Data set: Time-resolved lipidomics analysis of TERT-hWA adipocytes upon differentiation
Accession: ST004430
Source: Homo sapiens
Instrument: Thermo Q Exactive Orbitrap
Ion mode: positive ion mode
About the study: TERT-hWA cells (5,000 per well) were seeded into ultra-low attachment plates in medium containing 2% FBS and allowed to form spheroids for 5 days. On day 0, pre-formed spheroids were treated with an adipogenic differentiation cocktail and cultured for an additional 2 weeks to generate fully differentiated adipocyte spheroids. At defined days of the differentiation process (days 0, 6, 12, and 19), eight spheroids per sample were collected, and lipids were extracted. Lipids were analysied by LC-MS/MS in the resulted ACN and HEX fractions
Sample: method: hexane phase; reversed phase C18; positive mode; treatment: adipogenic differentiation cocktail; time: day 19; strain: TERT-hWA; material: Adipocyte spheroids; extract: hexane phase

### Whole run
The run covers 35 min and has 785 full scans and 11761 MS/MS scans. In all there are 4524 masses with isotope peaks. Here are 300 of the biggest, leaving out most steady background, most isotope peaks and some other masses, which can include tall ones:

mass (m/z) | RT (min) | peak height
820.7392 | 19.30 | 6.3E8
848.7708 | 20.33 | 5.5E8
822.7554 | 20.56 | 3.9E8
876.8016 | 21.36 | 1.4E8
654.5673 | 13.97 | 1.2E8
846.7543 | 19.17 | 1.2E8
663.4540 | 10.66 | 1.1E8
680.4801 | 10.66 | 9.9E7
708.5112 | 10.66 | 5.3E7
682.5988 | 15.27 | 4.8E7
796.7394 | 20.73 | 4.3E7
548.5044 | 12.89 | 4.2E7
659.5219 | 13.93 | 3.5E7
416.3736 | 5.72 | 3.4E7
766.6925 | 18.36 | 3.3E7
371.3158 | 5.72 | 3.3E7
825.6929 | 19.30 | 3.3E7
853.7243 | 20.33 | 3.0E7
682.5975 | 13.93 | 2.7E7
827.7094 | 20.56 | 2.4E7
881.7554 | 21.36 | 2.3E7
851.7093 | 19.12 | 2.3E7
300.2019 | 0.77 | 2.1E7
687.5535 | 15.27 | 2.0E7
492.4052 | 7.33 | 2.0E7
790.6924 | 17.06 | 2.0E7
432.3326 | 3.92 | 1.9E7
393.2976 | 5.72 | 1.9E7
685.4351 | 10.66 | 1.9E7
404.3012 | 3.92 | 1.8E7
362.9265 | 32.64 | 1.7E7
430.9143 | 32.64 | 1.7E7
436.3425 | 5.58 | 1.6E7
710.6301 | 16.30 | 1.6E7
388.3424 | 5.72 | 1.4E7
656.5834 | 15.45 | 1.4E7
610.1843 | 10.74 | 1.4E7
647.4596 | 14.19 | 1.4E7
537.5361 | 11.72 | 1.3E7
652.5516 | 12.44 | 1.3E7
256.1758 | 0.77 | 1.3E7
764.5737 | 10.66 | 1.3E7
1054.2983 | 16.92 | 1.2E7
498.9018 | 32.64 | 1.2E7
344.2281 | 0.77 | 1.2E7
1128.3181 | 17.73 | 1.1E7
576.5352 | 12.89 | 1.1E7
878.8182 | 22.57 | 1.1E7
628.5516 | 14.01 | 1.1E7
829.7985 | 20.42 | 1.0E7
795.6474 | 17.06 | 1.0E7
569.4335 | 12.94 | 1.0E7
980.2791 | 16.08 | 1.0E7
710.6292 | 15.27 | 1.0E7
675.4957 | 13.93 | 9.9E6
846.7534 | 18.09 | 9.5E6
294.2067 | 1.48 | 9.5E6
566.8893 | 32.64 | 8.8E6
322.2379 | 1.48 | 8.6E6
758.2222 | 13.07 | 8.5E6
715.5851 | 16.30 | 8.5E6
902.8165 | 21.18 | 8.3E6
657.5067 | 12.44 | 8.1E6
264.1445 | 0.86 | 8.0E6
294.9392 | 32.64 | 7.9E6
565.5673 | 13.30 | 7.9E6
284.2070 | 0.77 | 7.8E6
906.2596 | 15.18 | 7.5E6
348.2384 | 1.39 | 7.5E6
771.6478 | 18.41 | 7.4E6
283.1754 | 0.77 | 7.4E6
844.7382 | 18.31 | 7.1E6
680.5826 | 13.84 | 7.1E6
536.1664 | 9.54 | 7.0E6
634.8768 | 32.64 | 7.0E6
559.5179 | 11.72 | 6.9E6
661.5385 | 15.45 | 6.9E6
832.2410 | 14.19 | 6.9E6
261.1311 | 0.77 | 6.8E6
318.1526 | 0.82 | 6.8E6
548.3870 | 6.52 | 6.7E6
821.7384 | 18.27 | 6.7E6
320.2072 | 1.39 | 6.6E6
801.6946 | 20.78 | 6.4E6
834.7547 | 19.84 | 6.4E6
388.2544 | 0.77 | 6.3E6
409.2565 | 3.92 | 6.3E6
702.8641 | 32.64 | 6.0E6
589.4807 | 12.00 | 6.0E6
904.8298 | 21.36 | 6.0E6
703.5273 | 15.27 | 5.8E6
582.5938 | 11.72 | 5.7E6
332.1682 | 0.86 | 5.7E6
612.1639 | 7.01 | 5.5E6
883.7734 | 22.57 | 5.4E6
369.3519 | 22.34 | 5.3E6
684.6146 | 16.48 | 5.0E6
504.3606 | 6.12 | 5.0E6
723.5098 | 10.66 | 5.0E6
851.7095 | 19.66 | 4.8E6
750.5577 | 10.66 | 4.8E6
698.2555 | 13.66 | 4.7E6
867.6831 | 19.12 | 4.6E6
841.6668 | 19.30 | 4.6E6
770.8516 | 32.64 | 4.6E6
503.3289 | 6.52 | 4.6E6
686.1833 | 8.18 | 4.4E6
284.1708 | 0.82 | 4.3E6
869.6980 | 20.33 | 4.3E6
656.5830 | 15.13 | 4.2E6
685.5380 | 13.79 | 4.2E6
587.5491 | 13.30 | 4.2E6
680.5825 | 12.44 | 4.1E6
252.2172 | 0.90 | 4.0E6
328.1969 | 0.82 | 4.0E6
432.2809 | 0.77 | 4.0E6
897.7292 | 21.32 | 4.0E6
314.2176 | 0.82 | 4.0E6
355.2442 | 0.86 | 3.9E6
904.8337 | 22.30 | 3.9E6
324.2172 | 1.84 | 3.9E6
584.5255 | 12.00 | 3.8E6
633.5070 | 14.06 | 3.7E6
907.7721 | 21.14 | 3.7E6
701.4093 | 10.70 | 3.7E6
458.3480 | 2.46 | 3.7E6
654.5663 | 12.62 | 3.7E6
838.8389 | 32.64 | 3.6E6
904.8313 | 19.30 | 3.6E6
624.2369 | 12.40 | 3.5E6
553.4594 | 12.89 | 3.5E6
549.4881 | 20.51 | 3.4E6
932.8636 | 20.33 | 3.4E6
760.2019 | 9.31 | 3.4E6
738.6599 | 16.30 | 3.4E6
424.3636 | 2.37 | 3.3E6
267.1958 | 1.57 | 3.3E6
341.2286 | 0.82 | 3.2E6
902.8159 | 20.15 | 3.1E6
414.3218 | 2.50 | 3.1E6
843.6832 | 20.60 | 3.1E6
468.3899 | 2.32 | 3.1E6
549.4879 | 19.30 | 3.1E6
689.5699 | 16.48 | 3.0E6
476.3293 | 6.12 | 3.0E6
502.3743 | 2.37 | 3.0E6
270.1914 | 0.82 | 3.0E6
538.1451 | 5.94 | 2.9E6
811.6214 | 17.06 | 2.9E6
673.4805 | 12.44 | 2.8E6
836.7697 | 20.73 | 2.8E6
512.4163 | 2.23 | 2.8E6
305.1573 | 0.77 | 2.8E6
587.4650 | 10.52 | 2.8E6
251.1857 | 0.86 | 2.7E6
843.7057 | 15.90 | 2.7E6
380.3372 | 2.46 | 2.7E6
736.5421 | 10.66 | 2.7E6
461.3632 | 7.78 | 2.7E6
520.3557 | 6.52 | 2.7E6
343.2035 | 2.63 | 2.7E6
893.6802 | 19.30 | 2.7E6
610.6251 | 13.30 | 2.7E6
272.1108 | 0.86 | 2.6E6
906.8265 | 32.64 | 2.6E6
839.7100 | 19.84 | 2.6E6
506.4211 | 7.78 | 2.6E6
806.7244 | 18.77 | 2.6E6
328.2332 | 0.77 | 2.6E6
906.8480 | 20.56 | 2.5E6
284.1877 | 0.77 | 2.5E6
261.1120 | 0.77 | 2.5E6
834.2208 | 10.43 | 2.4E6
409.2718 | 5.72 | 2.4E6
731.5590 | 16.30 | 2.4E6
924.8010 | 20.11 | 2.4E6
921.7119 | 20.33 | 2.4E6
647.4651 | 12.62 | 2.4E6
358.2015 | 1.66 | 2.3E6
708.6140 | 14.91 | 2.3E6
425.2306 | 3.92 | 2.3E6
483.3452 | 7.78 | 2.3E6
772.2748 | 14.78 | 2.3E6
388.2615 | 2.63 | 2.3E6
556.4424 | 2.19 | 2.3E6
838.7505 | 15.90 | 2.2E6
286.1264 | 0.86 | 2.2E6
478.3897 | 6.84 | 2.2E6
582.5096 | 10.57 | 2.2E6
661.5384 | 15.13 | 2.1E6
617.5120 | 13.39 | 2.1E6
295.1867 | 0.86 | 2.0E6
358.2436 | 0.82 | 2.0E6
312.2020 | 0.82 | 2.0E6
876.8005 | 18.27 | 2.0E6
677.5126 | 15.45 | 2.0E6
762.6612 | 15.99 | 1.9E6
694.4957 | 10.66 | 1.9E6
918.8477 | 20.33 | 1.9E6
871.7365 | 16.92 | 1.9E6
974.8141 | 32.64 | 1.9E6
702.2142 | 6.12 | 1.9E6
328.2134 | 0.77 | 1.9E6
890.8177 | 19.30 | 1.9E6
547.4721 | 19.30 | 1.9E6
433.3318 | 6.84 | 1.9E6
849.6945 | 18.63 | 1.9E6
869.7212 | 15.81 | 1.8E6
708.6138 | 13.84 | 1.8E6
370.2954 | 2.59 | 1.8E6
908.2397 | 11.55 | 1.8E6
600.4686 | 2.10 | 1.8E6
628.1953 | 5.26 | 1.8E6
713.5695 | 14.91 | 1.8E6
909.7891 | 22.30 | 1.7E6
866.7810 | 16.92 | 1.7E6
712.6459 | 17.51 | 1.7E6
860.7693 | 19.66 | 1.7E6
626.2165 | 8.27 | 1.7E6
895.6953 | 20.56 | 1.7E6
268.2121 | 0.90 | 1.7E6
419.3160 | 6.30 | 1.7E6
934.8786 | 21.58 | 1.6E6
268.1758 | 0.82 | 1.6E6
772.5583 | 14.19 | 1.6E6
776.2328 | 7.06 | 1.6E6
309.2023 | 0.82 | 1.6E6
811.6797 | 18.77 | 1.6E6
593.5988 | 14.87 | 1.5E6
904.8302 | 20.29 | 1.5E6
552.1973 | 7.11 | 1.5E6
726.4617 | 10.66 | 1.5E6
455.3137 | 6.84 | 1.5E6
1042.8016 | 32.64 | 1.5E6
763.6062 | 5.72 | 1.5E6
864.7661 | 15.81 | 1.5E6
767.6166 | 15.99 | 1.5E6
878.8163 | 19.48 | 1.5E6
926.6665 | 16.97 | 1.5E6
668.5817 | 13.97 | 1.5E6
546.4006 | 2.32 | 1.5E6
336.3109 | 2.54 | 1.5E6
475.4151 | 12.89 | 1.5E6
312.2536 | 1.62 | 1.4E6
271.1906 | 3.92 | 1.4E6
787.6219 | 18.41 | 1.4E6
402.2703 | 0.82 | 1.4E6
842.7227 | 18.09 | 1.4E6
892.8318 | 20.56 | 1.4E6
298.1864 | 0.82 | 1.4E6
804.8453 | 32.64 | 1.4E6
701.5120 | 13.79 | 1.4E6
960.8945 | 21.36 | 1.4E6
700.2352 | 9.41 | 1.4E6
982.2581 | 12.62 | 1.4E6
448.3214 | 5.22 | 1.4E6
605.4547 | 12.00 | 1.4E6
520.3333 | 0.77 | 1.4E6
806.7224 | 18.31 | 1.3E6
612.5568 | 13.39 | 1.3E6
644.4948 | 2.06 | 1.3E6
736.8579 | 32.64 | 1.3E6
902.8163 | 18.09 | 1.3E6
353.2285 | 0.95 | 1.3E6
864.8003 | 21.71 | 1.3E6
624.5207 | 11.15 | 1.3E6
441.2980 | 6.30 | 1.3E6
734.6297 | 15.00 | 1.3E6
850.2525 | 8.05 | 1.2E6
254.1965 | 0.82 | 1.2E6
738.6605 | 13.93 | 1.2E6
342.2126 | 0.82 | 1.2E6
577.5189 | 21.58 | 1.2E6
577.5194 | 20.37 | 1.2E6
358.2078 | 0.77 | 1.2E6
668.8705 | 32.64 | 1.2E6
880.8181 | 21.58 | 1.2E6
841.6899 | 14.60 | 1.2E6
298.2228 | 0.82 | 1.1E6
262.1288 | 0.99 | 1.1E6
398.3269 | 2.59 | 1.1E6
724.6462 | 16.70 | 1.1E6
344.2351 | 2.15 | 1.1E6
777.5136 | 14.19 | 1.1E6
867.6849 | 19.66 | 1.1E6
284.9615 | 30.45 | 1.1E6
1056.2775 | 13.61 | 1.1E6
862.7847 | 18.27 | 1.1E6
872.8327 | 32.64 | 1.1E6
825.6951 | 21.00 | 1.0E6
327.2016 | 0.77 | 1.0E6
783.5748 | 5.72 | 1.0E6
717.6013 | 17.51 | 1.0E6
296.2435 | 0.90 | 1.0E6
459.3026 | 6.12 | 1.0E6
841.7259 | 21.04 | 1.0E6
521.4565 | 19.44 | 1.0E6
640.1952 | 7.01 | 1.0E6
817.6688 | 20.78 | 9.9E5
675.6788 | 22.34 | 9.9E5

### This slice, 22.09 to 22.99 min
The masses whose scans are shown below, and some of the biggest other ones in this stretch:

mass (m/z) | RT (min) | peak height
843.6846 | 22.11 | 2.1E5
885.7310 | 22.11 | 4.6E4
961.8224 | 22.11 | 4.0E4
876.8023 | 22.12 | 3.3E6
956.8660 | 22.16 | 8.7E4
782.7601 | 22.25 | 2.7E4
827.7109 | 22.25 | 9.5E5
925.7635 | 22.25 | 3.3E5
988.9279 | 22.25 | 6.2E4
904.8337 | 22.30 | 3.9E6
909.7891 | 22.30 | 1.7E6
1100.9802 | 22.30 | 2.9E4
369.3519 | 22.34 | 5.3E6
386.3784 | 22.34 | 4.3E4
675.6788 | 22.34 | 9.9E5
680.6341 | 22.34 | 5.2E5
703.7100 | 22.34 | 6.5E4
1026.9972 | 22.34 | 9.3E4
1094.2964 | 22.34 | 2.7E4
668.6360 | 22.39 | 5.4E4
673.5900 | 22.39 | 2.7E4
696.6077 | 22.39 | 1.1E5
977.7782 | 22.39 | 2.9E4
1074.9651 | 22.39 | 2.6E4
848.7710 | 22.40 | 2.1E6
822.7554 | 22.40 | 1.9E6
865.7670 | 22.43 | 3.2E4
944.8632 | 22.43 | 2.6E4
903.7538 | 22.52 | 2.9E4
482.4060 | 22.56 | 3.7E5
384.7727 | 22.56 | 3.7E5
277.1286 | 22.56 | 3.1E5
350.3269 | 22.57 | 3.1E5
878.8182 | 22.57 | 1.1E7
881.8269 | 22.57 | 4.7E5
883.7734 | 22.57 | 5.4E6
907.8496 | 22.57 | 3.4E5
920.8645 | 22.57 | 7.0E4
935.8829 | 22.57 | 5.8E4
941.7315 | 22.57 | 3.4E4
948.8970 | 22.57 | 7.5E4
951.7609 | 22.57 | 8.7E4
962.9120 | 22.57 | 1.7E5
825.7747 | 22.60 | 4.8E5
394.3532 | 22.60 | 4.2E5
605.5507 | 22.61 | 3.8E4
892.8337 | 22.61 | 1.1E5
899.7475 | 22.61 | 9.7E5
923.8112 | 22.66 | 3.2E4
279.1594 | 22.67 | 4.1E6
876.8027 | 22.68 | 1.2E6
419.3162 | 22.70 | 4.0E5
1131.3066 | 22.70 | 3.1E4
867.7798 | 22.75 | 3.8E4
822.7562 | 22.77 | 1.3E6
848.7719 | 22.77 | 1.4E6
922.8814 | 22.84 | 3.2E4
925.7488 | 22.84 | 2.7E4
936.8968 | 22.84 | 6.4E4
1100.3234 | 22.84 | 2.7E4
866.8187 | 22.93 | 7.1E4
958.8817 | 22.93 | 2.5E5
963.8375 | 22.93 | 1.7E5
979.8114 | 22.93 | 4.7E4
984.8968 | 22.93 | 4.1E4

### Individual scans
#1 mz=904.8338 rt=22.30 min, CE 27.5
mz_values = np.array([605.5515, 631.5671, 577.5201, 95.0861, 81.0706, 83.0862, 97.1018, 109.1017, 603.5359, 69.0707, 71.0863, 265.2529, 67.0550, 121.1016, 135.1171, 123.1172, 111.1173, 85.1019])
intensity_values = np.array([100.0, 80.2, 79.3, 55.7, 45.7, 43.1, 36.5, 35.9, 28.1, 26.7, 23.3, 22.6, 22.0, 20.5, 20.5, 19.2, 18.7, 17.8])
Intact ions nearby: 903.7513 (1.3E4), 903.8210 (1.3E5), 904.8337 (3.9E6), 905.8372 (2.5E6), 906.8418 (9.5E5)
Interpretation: [M+NH4]+ of TG 54:2, C57H106O6 (rule-based lipid annotation).
Annotated peaks:
67.0550 C5H7+
69.0707 C5H9+
71.0863 C5H11+
81.0706 C6H9+
83.0862 C6H11+
85.1019 C6H13+
95.0861 C7H11+
97.1018 C7H13+
109.1017 C8H13+
111.1173 C8H15+
121.1016 C9H13+
123.1172 C9H15+
135.1171 C10H15+
265.2529 C18H33O+
577.5201 C37H69O4+
603.5359 C39H71O4+
605.5515 C39H73O4+
631.5671 C41H75O4+

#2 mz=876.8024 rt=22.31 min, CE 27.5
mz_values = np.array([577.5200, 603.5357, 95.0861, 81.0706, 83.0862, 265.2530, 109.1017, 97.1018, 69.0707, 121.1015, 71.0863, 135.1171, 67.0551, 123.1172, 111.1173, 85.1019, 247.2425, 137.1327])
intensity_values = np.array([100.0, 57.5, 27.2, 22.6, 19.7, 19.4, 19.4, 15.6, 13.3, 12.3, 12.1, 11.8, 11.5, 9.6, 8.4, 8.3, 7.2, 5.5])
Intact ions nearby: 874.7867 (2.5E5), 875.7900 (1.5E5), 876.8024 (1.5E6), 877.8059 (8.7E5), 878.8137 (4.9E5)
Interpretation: triacylglycerol; TG 52:2; C55H102O6; [M+NH4]+.
Annotated peaks:
67.0551 C5H7+
69.0707 C5H9+
71.0863 C5H11+
81.0706 C6H9+
83.0862 C6H11+
85.1019 C6H13+
95.0861 C7H11+
97.1018 C7H13+
109.1017 C8H13+
111.1173 C8H15+
121.1015 C9H13+
123.1172 C9H15+
135.1171 C10H15+
137.1327 C10H17+
247.2425 C18H31+
265.2530 C18H33O+
577.5200 C37H69O4+
603.5357 C39H71O4+

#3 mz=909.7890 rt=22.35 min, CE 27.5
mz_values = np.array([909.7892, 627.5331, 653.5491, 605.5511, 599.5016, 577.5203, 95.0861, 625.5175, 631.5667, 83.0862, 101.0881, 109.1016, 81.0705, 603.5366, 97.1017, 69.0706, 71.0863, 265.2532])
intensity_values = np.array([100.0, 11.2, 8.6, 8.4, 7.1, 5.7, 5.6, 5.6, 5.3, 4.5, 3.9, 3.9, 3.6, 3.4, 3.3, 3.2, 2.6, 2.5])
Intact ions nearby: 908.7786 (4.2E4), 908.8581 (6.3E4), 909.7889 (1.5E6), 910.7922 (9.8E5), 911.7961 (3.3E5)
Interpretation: Comes out with scan 1, and the two masses fit one molecule, C57H106O6, as [M+NH4]+ there and [M+Na]+ here. That would make the ion C57H106NaO6+.
Annotated peaks:
69.0706 C5H9+
71.0863 C5H11+
81.0705 C6H9+
83.0862 C6H11+
95.0861 C7H11+
97.1017 C7H13+
109.1016 C8H13+
265.2532 C18H33O+
599.5016 C37H68NaO4+
625.5175 C39H70NaO4+
627.5331 C39H72NaO4+
653.5491 C41H74NaO4+
909.7892 C57H106NaO6+ (precursor)

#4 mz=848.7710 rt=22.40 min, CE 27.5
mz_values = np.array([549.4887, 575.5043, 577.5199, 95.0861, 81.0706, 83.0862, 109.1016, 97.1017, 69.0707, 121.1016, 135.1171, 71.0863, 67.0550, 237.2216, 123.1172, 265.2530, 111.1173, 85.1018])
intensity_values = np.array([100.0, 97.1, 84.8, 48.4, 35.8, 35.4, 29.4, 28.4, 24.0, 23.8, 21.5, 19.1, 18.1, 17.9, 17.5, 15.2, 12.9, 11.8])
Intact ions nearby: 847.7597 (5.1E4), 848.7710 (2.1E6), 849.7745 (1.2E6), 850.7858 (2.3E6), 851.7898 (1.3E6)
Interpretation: [M+NH4]+ of TG 50:2, C53H98O6 (rule-based lipid annotation). Only the total of carbons and double bonds is known.
Annotated peaks:
67.0550 C5H7+
69.0707 C5H9+
71.0863 C5H11+
81.0706 C6H9+
83.0862 C6H11+
85.1018 C6H13+
95.0861 C7H11+
97.1017 C7H13+
109.1016 C8H13+
111.1173 C8H15+
121.1016 C9H13+
123.1172 C9H15+
135.1171 C10H15+
237.2216 C16H29O+
265.2530 C18H33O+
549.4887 C35H65O4+
575.5043 C37H67O4+
577.5199 C37H69O4+

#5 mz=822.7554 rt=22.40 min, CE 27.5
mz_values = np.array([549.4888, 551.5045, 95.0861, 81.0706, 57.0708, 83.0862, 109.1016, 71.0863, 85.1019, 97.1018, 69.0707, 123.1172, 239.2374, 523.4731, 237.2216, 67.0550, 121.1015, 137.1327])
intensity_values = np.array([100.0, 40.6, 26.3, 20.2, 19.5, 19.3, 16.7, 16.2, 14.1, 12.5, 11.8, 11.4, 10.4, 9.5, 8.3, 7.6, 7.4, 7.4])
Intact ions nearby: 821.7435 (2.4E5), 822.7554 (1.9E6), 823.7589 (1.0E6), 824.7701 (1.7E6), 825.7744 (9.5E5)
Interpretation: triacylglycerol; TG 48:1; C51H96O6; [M+NH4]+.
Annotated peaks:
57.0708 C4H9+
67.0550 C5H7+
69.0707 C5H9+
71.0863 C5H11+
81.0706 C6H9+
83.0862 C6H11+
85.1019 C6H13+
95.0861 C7H11+
97.1018 C7H13+
109.1016 C8H13+
121.1015 C9H13+
123.1172 C9H15+
137.1327 C10H17+
237.2216 C16H29O+
239.2374 C16H31O+
523.4731 C33H63O4+
549.4888 C35H65O4+
551.5045 C35H67O4+

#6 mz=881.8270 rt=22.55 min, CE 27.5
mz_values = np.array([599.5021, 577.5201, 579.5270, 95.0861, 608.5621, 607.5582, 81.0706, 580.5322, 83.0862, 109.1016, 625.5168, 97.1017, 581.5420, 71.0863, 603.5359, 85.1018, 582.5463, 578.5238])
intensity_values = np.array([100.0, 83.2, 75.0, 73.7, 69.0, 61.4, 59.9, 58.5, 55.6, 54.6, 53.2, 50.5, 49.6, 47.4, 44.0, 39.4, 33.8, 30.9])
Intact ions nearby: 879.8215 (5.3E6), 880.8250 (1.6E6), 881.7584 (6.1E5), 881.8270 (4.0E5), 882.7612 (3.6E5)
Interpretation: Ion formula C54H109N2O6+; adduct and structure open. This ion alone may not settle the call. (p = 0.96).
Annotated peaks:
71.0863 C5H11+
81.0706 C6H9+
83.0862 C6H11+
85.1018 C6H13+
95.0861 C7H11+
97.1017 C7H13+
109.1016 C8H13+
580.5322 C36H70NO4+
582.5463 C36H72NO4+
599.5021 C34H67N2O6+
608.5621 C38H74NO4+

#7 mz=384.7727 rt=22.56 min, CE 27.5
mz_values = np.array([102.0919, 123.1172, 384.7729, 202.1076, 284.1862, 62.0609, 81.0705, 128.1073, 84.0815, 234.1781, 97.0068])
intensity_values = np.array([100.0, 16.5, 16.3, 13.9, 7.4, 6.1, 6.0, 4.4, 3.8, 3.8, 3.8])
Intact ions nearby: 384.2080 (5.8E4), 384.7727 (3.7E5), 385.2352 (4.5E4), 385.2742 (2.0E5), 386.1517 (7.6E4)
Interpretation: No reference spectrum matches. No formula scored well. Low-mass fragments fit 123.1172 C9H15+, 102.0919 C5H12NO+, 81.0705 C6H9+, 62.0609 C2H8NO+.

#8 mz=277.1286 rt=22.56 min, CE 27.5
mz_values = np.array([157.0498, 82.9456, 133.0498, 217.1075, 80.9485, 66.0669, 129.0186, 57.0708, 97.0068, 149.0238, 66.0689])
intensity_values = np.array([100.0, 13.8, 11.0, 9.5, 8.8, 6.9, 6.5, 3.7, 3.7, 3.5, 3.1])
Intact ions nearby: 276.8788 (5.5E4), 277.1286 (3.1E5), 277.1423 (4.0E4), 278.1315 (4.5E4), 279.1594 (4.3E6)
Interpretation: [M+H]+ of C12H20O7, probably Triethyl citrate, CCOC(=O)CC(O)(CC(=O)OCC)C(=O)OCC. (p = 0.88). Likely class: Carboxylic acids and derivatives.
Ranked candidates for C12H20O7 [M+H]+:
Triethyl citrate, CCOC(=O)CC(O)(CC(=O)OCC)C(=O)OCC (88%)
other (12%)
Annotated peaks:
129.0186 C5H5O4+ (loss of C7H16O3)
133.0498 C5H9O4+ (loss of C7H12O3)
157.0498 C7H9O4+ (loss of C5H12O3)
217.1075 C10H17O5+ (loss of C2H4O2)

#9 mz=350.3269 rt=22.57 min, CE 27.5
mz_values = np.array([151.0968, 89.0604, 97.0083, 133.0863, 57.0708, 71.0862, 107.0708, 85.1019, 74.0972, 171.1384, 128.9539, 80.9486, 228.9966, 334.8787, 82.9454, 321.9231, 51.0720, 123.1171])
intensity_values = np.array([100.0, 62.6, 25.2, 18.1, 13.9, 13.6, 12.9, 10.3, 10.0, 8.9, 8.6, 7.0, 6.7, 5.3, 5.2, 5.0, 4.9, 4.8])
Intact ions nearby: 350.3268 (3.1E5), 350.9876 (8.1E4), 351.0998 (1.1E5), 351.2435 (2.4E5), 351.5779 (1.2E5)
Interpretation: Likely formula C19H40O4 ([M+NH4]+, ion C19H44NO4+). (p = 0.88). Likely class: Organooxygen compounds.
Ranked candidates for C19H40O4 [M+NH4]+:
2-[2-(2-tridecoxyethoxy)ethoxy]ethanol, CCCCCCCCCCCCCOCCOCCOCCO (49%)
2-[2-(2-tridecan-2-yloxyethoxy)ethoxy]ethanol, CCCCCCCCCCCC(C)OCCOCCOCCO (5%)
other (46%)
Annotated peaks:
57.0708 C4H9+
71.0862 C5H11+
85.1019 C6H13+
107.0708 C4H11O3+
123.1171 C9H15+
151.0968 C6H15O4+ (loss of C13H29N)
171.1384 C10H19O2+

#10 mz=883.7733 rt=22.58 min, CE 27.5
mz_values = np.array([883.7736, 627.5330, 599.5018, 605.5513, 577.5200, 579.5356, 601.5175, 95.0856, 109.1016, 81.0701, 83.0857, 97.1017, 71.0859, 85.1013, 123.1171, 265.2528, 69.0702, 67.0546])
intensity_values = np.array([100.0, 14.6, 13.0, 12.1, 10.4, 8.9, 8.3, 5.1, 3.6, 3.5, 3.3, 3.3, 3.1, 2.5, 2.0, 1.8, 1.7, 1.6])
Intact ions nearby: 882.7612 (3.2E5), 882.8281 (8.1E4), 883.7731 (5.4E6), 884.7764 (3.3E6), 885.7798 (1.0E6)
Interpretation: Likely formula C55H104O6 ([M+Na]+, ion C55H104NaO6+). (p = 0.95). Likely class: Glycerolipids.
Annotated peaks:
67.0546 C5H7+
69.0702 C5H9+
71.0859 C5H11+
81.0701 C6H9+
83.0857 C6H11+
85.1013 C6H13+
95.0856 C7H11+
97.1017 C7H13+
109.1016 C8H13+
123.1171 C9H15+
265.2528 C18H33O+
599.5018 C37H68NaO4+
601.5175 C37H70NaO4+
627.5330 C39H72NaO4+
883.7736 C55H104NaO6+ (precursor)

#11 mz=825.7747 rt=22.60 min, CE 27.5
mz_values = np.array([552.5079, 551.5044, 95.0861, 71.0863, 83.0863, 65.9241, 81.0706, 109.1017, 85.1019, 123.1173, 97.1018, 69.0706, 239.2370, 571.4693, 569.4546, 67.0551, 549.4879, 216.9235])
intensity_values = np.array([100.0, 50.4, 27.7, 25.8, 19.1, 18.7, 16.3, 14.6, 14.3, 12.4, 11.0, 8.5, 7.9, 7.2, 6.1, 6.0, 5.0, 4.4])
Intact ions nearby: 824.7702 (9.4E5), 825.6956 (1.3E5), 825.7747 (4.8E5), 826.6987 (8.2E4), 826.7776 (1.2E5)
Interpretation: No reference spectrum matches. No formula scored well. Low-mass fragments fit 123.1173 C9H15+, 109.1017 C8H13+, 97.1018 C7H13+, 95.0861 C7H11+, 85.1019 C6H13+, 83.0863 C6H11+, 81.0706 C6H9+, 71.0863 C5H11+, 69.0706 C5H9+, 67.0551 C5H7+.

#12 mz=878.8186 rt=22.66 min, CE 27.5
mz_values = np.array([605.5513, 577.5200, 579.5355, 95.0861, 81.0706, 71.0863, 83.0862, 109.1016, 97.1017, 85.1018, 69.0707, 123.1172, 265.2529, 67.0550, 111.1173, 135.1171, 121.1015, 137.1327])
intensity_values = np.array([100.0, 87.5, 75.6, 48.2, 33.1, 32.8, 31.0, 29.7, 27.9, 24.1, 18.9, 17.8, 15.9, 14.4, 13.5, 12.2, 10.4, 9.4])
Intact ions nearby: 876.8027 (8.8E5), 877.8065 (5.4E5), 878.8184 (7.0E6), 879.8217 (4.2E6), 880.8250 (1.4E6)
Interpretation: Appears at about the same time as scan 10, and the two masses fit one molecule, C55H104O6, as [M+Na]+ there and [M+NH4]+ here. [M+NH4]+ of TG 52:1, C55H104O6 (rule-based lipid annotation).
Annotated peaks:
67.0550 C5H7+
69.0707 C5H9+
71.0863 C5H11+
81.0706 C6H9+
83.0862 C6H11+
85.1018 C6H13+
95.0861 C7H11+
97.1017 C7H13+
109.1016 C8H13+
111.1173 C8H15+
121.1015 C9H13+
123.1172 C9H15+
135.1171 C10H15+
137.1327 C10H17+
265.2529 C18H33O+
577.5200 C37H69O4+
579.5355 C37H71O4+
605.5513 C39H73O4+

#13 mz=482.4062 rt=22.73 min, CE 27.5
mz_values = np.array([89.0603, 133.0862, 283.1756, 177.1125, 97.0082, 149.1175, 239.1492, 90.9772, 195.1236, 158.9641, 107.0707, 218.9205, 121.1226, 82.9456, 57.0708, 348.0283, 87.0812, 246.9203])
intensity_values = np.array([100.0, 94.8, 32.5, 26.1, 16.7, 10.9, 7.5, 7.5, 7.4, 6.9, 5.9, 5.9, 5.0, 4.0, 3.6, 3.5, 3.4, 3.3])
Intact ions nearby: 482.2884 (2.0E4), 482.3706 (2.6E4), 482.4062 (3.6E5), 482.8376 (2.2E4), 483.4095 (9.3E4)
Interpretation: Likely formula C25H52O7 ([M+NH4]+, ion C25H56NO7+). (p = 0.90). Likely class: Organooxygen compounds.
Ranked candidates for C25H52O7 [M+NH4]+:
CCCCCCCCCCCCCOCCOCCOCCOCCOCCOCCO (27%)
CCCCCCCCCCCC(C)OCCOCCOCCOCCOCCOCCO (in silico) (8%)
other (65%)
Annotated peaks:
107.0707 C4H11O3+
149.1175 C7H17O3+
195.1236 C8H19O5+
239.1492 C10H23O6+
283.1756 C12H27O7+ (loss of C13H29N)

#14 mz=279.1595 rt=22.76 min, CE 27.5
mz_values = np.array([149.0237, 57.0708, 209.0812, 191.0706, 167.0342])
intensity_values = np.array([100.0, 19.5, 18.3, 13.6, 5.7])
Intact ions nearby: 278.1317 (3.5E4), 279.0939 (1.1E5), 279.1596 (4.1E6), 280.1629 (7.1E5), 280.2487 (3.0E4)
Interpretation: Likely formula C16H22O4 ([M+H]+, ion C16H23O4+). (p = 0.96). Likely class: Benzene and substituted derivatives.
Ranked candidates for C16H22O4 [M+H]+:
2-O-pentan-2-yl 1-O-propyl benzene-1,2-dicarboxylate, CCCOC(=O)c1ccccc1C(=O)OC(C)CCC (6%)
Dibutyl phthalate, CCCCOC(=O)c1ccccc1C(=O)OCCCC (4%)
Diisobutyl phthalate, CC(C)COC(=O)c1ccccc1C(=O)OCC(C)C (3%)
other (87%)
Annotated peaks:
57.0708 C4H9+
149.0237 C8H5O3+ (loss of C8H18O)
167.0342 C8H7O4+ (loss of C8H16)
191.0706 C11H11O3+ (loss of C5H12O)
209.0812 C11H13O4+ (loss of C5H10)

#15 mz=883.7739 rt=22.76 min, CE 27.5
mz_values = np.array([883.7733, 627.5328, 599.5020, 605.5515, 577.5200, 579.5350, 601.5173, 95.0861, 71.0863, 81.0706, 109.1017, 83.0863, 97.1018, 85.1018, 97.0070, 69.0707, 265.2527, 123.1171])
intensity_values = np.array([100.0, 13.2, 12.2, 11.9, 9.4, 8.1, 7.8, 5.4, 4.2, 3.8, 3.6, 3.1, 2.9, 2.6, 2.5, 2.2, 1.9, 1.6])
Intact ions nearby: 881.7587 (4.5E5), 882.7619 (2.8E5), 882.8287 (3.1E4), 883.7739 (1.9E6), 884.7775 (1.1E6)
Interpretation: Comes out with scan 12, and the two masses fit one molecule, C55H104O6, as [M+NH4]+ there and [M+Na]+ here. That would make the ion C55H104NaO6+.
Annotated peaks:
69.0707 C5H9+
71.0863 C5H11+
81.0706 C6H9+
83.0863 C6H11+
85.1018 C6H13+
95.0861 C7H11+
97.1018 C7H13+
109.1017 C8H13+
123.1171 C9H15+
265.2527 C18H33O+
599.5020 C37H68NaO4+
601.5173 C37H70NaO4+
627.5328 C39H72NaO4+
883.7733 C55H104NaO6+ (precursor)

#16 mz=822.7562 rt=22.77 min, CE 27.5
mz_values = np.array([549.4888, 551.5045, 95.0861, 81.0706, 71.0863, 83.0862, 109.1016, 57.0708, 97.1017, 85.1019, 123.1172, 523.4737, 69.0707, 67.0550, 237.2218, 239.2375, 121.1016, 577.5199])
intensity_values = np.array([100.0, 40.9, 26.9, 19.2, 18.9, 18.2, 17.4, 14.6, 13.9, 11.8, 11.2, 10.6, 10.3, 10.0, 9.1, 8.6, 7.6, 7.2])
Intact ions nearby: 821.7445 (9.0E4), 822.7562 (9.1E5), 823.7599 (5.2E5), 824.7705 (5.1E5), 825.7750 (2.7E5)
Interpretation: triacylglycerol; TG 48:1; C51H96O6; [M+NH4]+.
Annotated peaks:
57.0708 C4H9+
67.0550 C5H7+
69.0707 C5H9+
71.0863 C5H11+
81.0706 C6H9+
83.0862 C6H11+
85.1019 C6H13+
95.0861 C7H11+
97.1017 C7H13+
109.1016 C8H13+
121.1016 C9H13+
123.1172 C9H15+
237.2218 C16H29O+
239.2375 C16H31O+
523.4737 C33H63O4+
549.4888 C35H65O4+
551.5045 C35H67O4+
577.5199 C37H69O4+

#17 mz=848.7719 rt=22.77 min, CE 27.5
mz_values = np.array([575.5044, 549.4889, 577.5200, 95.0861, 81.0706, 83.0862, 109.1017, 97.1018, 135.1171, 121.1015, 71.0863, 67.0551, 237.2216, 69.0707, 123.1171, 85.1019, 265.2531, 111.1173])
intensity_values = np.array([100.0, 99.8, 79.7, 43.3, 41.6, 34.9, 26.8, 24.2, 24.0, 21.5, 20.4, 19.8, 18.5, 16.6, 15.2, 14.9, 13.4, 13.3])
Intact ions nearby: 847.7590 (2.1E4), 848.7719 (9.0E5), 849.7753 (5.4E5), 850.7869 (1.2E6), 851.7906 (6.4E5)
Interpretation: Lipid: TG 50:2 (C53H98O6, [M+NH4]+). Sum composition; the individual chains are not resolved.
Annotated peaks:
67.0551 C5H7+
69.0707 C5H9+
71.0863 C5H11+
81.0706 C6H9+
83.0862 C6H11+
85.1019 C6H13+
95.0861 C7H11+
97.1018 C7H13+
109.1017 C8H13+
111.1173 C8H15+
121.1015 C9H13+
123.1171 C9H15+
135.1171 C10H15+
237.2216 C16H29O+
265.2531 C18H33O+
549.4889 C35H65O4+
575.5044 C37H67O4+
577.5200 C37H69O4+

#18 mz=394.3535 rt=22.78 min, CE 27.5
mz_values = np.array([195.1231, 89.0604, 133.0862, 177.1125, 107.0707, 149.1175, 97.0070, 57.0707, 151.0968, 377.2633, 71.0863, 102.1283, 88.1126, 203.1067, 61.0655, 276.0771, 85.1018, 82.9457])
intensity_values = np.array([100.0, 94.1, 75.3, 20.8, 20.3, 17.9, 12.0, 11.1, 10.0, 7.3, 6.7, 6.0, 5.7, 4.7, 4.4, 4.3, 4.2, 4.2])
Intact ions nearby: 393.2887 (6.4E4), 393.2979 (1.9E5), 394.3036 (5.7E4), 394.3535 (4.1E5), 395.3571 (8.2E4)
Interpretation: Likely formula C21H44O5 ([M+NH4]+, ion C21H48NO5+). (p = 0.95). Likely class: Organooxygen compounds.
Ranked candidates for C21H44O5 [M+NH4]+:
2-[2-[2-(2-tridecoxyethoxy)ethoxy]ethoxy]ethanol, CCCCCCCCCCCCCOCCOCCOCCOCCO (13%)
2-[2-[2-(2-tridecan-7-yloxyethoxy)ethoxy]ethoxy]ethanol, CCCCCCC(CCCCCC)OCCOCCOCCOCCO (6%)
CCCCCCCCCCCC(C)OCCOCCOCCOCCO (in silico) (4%)
other (77%)
Annotated peaks:
57.0707 C4H9+
61.0655 C3H9O+
71.0863 C5H11+
85.1018 C6H13+
107.0707 C4H11O3+
149.1175 C7H17O3+
151.0968 C6H15O4+
195.1231 C8H19O5+ (loss of C13H29N)

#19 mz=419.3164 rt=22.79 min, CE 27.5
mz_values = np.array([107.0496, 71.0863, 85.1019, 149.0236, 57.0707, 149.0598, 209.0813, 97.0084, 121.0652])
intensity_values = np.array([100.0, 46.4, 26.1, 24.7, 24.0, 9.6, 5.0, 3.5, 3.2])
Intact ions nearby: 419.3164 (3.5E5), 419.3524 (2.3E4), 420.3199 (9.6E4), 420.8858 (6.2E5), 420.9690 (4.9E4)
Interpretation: Likely formula C26H42O4 ([M+H]+, ion C26H43O4+). (p = 0.98).
Annotated peaks:
57.0707 C4H9+
71.0863 C5H11+
85.1019 C6H13+
107.0496 C7H7O+
149.0236 C8H5O3+
149.0598 C9H9O2+
209.0813 C11H13O4+

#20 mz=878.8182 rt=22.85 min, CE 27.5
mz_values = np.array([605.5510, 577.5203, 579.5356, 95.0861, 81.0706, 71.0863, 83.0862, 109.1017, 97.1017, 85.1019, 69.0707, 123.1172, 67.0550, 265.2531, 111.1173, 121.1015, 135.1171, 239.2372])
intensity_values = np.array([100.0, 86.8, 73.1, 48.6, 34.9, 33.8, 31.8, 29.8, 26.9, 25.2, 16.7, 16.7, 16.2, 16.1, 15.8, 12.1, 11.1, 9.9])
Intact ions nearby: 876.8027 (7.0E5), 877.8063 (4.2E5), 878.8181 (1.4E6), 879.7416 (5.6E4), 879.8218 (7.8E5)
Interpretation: This mass peaks at the same time as that of scan 10, and together they fit one molecule, C55H104O6, as [M+Na]+ there and [M+NH4]+ here. triacylglycerol; TG 52:1; C55H104O6; [M+NH4]+. Only the total of carbons and double bonds is known.
Annotated peaks:
67.0550 C5H7+
69.0707 C5H9+
71.0863 C5H11+
81.0706 C6H9+
83.0862 C6H11+
85.1019 C6H13+
95.0861 C7H11+
97.1017 C7H13+
109.1017 C8H13+
111.1173 C8H15+
121.1015 C9H13+
123.1172 C9H15+
135.1171 C10H15+
239.2372 C16H31O+
265.2531 C18H33O+
577.5203 C37H69O4+
579.5356 C37H71O4+
605.5510 C39H73O4+

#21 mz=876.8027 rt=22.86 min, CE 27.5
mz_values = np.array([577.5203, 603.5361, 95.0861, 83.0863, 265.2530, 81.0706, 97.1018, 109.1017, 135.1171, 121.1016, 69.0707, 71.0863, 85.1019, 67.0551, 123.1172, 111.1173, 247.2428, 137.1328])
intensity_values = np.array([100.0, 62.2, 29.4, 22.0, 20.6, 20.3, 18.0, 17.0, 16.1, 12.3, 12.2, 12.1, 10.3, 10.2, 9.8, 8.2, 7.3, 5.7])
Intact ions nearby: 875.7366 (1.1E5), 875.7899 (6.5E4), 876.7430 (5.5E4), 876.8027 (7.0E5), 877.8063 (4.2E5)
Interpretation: triacylglycerol; TG 52:2; C55H102O6; [M+NH4]+. Only the total of carbons and double bonds is known.
Annotated peaks:
67.0551 C5H7+
69.0707 C5H9+
71.0863 C5H11+
81.0706 C6H9+
83.0863 C6H11+
85.1019 C6H13+
95.0861 C7H11+
97.1018 C7H13+
109.1017 C8H13+
111.1173 C8H15+
121.1016 C9H13+
123.1172 C9H15+
135.1171 C10H15+
137.1328 C10H17+
247.2428 C18H31+
265.2530 C18H33O+
577.5203 C37H69O4+
603.5361 C39H71O4+

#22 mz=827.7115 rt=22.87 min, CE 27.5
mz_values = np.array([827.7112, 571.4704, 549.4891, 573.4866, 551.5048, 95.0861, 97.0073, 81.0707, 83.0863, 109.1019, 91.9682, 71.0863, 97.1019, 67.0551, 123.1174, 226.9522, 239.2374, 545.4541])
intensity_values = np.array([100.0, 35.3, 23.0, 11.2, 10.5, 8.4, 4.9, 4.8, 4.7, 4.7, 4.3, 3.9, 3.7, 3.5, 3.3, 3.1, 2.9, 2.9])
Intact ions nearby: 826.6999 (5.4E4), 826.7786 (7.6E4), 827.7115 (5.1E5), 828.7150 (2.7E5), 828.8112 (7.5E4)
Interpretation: Likely formula C51H96O6 ([M+Na]+, ion C51H96NaO6+). (p = 0.93). Likely class: Glycerolipids.
Annotated peaks:
67.0551 C5H7+
71.0863 C5H11+
81.0707 C6H9+
83.0863 C6H11+
95.0861 C7H11+
97.1019 C7H13+
109.1019 C8H13+
123.1174 C9H15+
239.2374 C16H31O+
571.4704 C35H64NaO4+
573.4866 C35H66NaO4+
827.7112 C51H96NaO6+ (precursor)

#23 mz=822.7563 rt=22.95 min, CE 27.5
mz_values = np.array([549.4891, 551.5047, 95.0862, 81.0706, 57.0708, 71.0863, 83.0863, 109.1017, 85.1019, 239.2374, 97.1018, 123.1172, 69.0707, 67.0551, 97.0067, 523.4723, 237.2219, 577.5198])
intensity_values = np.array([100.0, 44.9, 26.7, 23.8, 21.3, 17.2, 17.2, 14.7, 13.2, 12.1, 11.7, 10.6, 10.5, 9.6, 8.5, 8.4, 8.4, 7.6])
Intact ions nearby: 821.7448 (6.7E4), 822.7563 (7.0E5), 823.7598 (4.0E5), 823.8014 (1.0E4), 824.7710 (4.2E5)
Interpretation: triacylglycerol; TG 48:1; C51H96O6; [M+NH4]+.
Annotated peaks:
57.0708 C4H9+
67.0551 C5H7+
69.0707 C5H9+
71.0863 C5H11+
81.0706 C6H9+
83.0863 C6H11+
85.1019 C6H13+
95.0862 C7H11+
97.1018 C7H13+
109.1017 C8H13+
123.1172 C9H15+
237.2219 C16H29O+
239.2374 C16H31O+
523.4723 C33H63O4+
549.4891 C35H65O4+
551.5047 C35H67O4+
577.5198 C37H69O4+

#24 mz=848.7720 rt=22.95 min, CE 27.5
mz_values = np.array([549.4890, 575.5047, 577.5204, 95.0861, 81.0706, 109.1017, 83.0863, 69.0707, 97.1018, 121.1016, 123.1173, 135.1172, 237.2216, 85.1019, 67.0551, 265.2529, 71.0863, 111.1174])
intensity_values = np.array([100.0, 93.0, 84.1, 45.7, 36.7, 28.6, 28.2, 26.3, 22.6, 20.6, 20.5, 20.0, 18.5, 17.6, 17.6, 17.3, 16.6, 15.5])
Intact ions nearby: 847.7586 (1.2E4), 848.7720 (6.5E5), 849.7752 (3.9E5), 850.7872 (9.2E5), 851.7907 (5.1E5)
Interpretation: Level 3: TG 50:2 | C53H98O6 | [M+NH4]+.
Annotated peaks:
67.0551 C5H7+
69.0707 C5H9+
71.0863 C5H11+
81.0706 C6H9+
83.0863 C6H11+
85.1019 C6H13+
95.0861 C7H11+
97.1018 C7H13+
109.1017 C8H13+
111.1174 C8H15+
121.1016 C9H13+
123.1173 C9H15+
135.1172 C10H15+
237.2216 C16H29O+
265.2529 C18H33O+
549.4890 C35H65O4+
575.5047 C37H67O4+
577.5204 C37H69O4+

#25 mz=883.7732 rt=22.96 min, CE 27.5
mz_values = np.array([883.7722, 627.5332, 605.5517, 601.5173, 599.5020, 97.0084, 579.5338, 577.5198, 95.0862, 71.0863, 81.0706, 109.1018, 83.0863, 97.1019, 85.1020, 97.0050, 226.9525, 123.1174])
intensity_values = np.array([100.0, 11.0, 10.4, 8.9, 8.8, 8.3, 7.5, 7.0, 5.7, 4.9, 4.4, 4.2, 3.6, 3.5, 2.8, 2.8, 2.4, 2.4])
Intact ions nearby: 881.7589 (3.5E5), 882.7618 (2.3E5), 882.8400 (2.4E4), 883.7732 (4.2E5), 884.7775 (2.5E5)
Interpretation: This mass peaks at the same time as that of scan 12, and the two masses fit one molecule, C55H104O6, as [M+NH4]+ there and [M+Na]+ here. So this ion is probably C55H104NaO6+.
Annotated peaks:
71.0863 C5H11+
81.0706 C6H9+
83.0863 C6H11+
85.1020 C6H13+
95.0862 C7H11+
97.1019 C7H13+
109.1018 C8H13+
123.1174 C9H15+
579.5338 C35H72NaO4+
599.5020 C37H68NaO4+
601.5173 C37H70NaO4+
627.5332 C39H72NaO4+
883.7722 C55H104NaO6+ (precursor)

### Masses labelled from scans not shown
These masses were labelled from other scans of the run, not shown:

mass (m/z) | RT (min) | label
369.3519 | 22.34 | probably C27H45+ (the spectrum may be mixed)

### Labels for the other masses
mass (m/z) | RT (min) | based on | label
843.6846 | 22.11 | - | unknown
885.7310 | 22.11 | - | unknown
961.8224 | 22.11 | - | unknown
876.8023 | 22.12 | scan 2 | TG 52:2, C55H102O6 [M+NH4]+
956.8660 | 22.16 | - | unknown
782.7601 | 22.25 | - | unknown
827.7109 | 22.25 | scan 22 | probably C51H96O6 [M+Na]+
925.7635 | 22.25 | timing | probably [M+K]+ of the molecule that gives 904.8337 (TG 54:2)
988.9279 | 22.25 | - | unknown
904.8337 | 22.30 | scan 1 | TG 54:2, C57H106O6 [M+NH4]+
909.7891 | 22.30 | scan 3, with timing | probably [M+Na]+ of the molecule that gives 904.8337 (TG 54:2)
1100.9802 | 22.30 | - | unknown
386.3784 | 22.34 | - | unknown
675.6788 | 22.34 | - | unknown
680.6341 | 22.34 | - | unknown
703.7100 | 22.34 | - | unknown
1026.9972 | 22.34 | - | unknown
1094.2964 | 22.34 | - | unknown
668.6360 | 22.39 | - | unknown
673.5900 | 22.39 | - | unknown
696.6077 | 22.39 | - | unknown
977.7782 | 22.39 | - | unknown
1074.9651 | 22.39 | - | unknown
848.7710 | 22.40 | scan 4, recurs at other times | TG 50:2, C53H98O6 [M+NH4]+ (perhaps background, or a peak's tail)
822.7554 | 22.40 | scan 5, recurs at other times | TG 48:1, C51H96O6 [M+NH4]+ (perhaps background, or a peak's tail)
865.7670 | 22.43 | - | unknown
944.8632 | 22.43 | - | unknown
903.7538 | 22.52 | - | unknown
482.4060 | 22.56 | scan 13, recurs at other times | probably C25H52O7 [M+NH4]+ (perhaps background, or a peak's tail)
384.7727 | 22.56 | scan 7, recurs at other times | unknown (perhaps background, or a peak's tail)
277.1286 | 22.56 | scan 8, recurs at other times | likely Triethyl citrate, C12H20O7 [M+H]+, usually a lab contaminant (perhaps background, or a peak's tail)
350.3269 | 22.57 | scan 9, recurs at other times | probably C19H40O4 [M+NH4]+ (perhaps background, or a peak's tail)
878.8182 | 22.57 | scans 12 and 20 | TG 52:1, C55H104O6 [M+NH4]+
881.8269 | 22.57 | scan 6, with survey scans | probably an isotope peak of 878.8182, and not the ion that its scan alone suggests
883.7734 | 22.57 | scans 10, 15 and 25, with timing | probably [M+Na]+ of the molecule that gives 878.8182 (TG 52:1)
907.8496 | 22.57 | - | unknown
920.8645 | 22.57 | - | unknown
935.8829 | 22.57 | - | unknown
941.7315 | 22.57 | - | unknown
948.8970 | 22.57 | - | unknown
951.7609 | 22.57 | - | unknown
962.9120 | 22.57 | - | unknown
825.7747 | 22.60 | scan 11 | unknown
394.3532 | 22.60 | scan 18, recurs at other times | probably C21H44O5 [M+NH4]+ (perhaps background, or a peak's tail)
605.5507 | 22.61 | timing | probably an in-source fragment of the molecule that gives 878.8182 (TG 52:1)
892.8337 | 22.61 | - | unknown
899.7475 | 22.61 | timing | probably [M+K]+ of the molecule that gives 878.8182 (TG 52:1)
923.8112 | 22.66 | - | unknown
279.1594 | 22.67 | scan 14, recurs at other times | probably C16H22O4 [M+H]+ (perhaps background, or a peak's tail)
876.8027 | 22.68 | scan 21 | TG 52:2, C55H102O6 [M+NH4]+
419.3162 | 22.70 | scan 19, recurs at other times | probably C26H42O4 [M+H]+ (perhaps background, or a peak's tail)
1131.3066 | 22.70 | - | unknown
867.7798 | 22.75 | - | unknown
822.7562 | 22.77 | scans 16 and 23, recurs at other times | TG 48:1, C51H96O6 [M+NH4]+ (perhaps background, or a peak's tail)
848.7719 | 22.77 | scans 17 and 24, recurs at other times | TG 50:2, C53H98O6 [M+NH4]+ (perhaps background, or a peak's tail)
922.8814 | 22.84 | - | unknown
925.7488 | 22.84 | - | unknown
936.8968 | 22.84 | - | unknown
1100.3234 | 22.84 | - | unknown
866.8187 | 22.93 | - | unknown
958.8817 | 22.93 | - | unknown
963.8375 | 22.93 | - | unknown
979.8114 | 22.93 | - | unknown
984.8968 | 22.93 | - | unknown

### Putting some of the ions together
- At 22.30 min, 3 masses probably come from one molecule, TG 54:2 (C57H106O6): 904.8337 [M+NH4]+, 909.7891 [M+Na]+ and 925.7635 [M+K]+.
- At 22.57 min, 4 masses probably come from one molecule, TG 52:1 (C55H104O6): 878.8182 [M+NH4]+, 883.7734 [M+Na]+, 899.7475 [M+K]+ and 605.5507 fragment.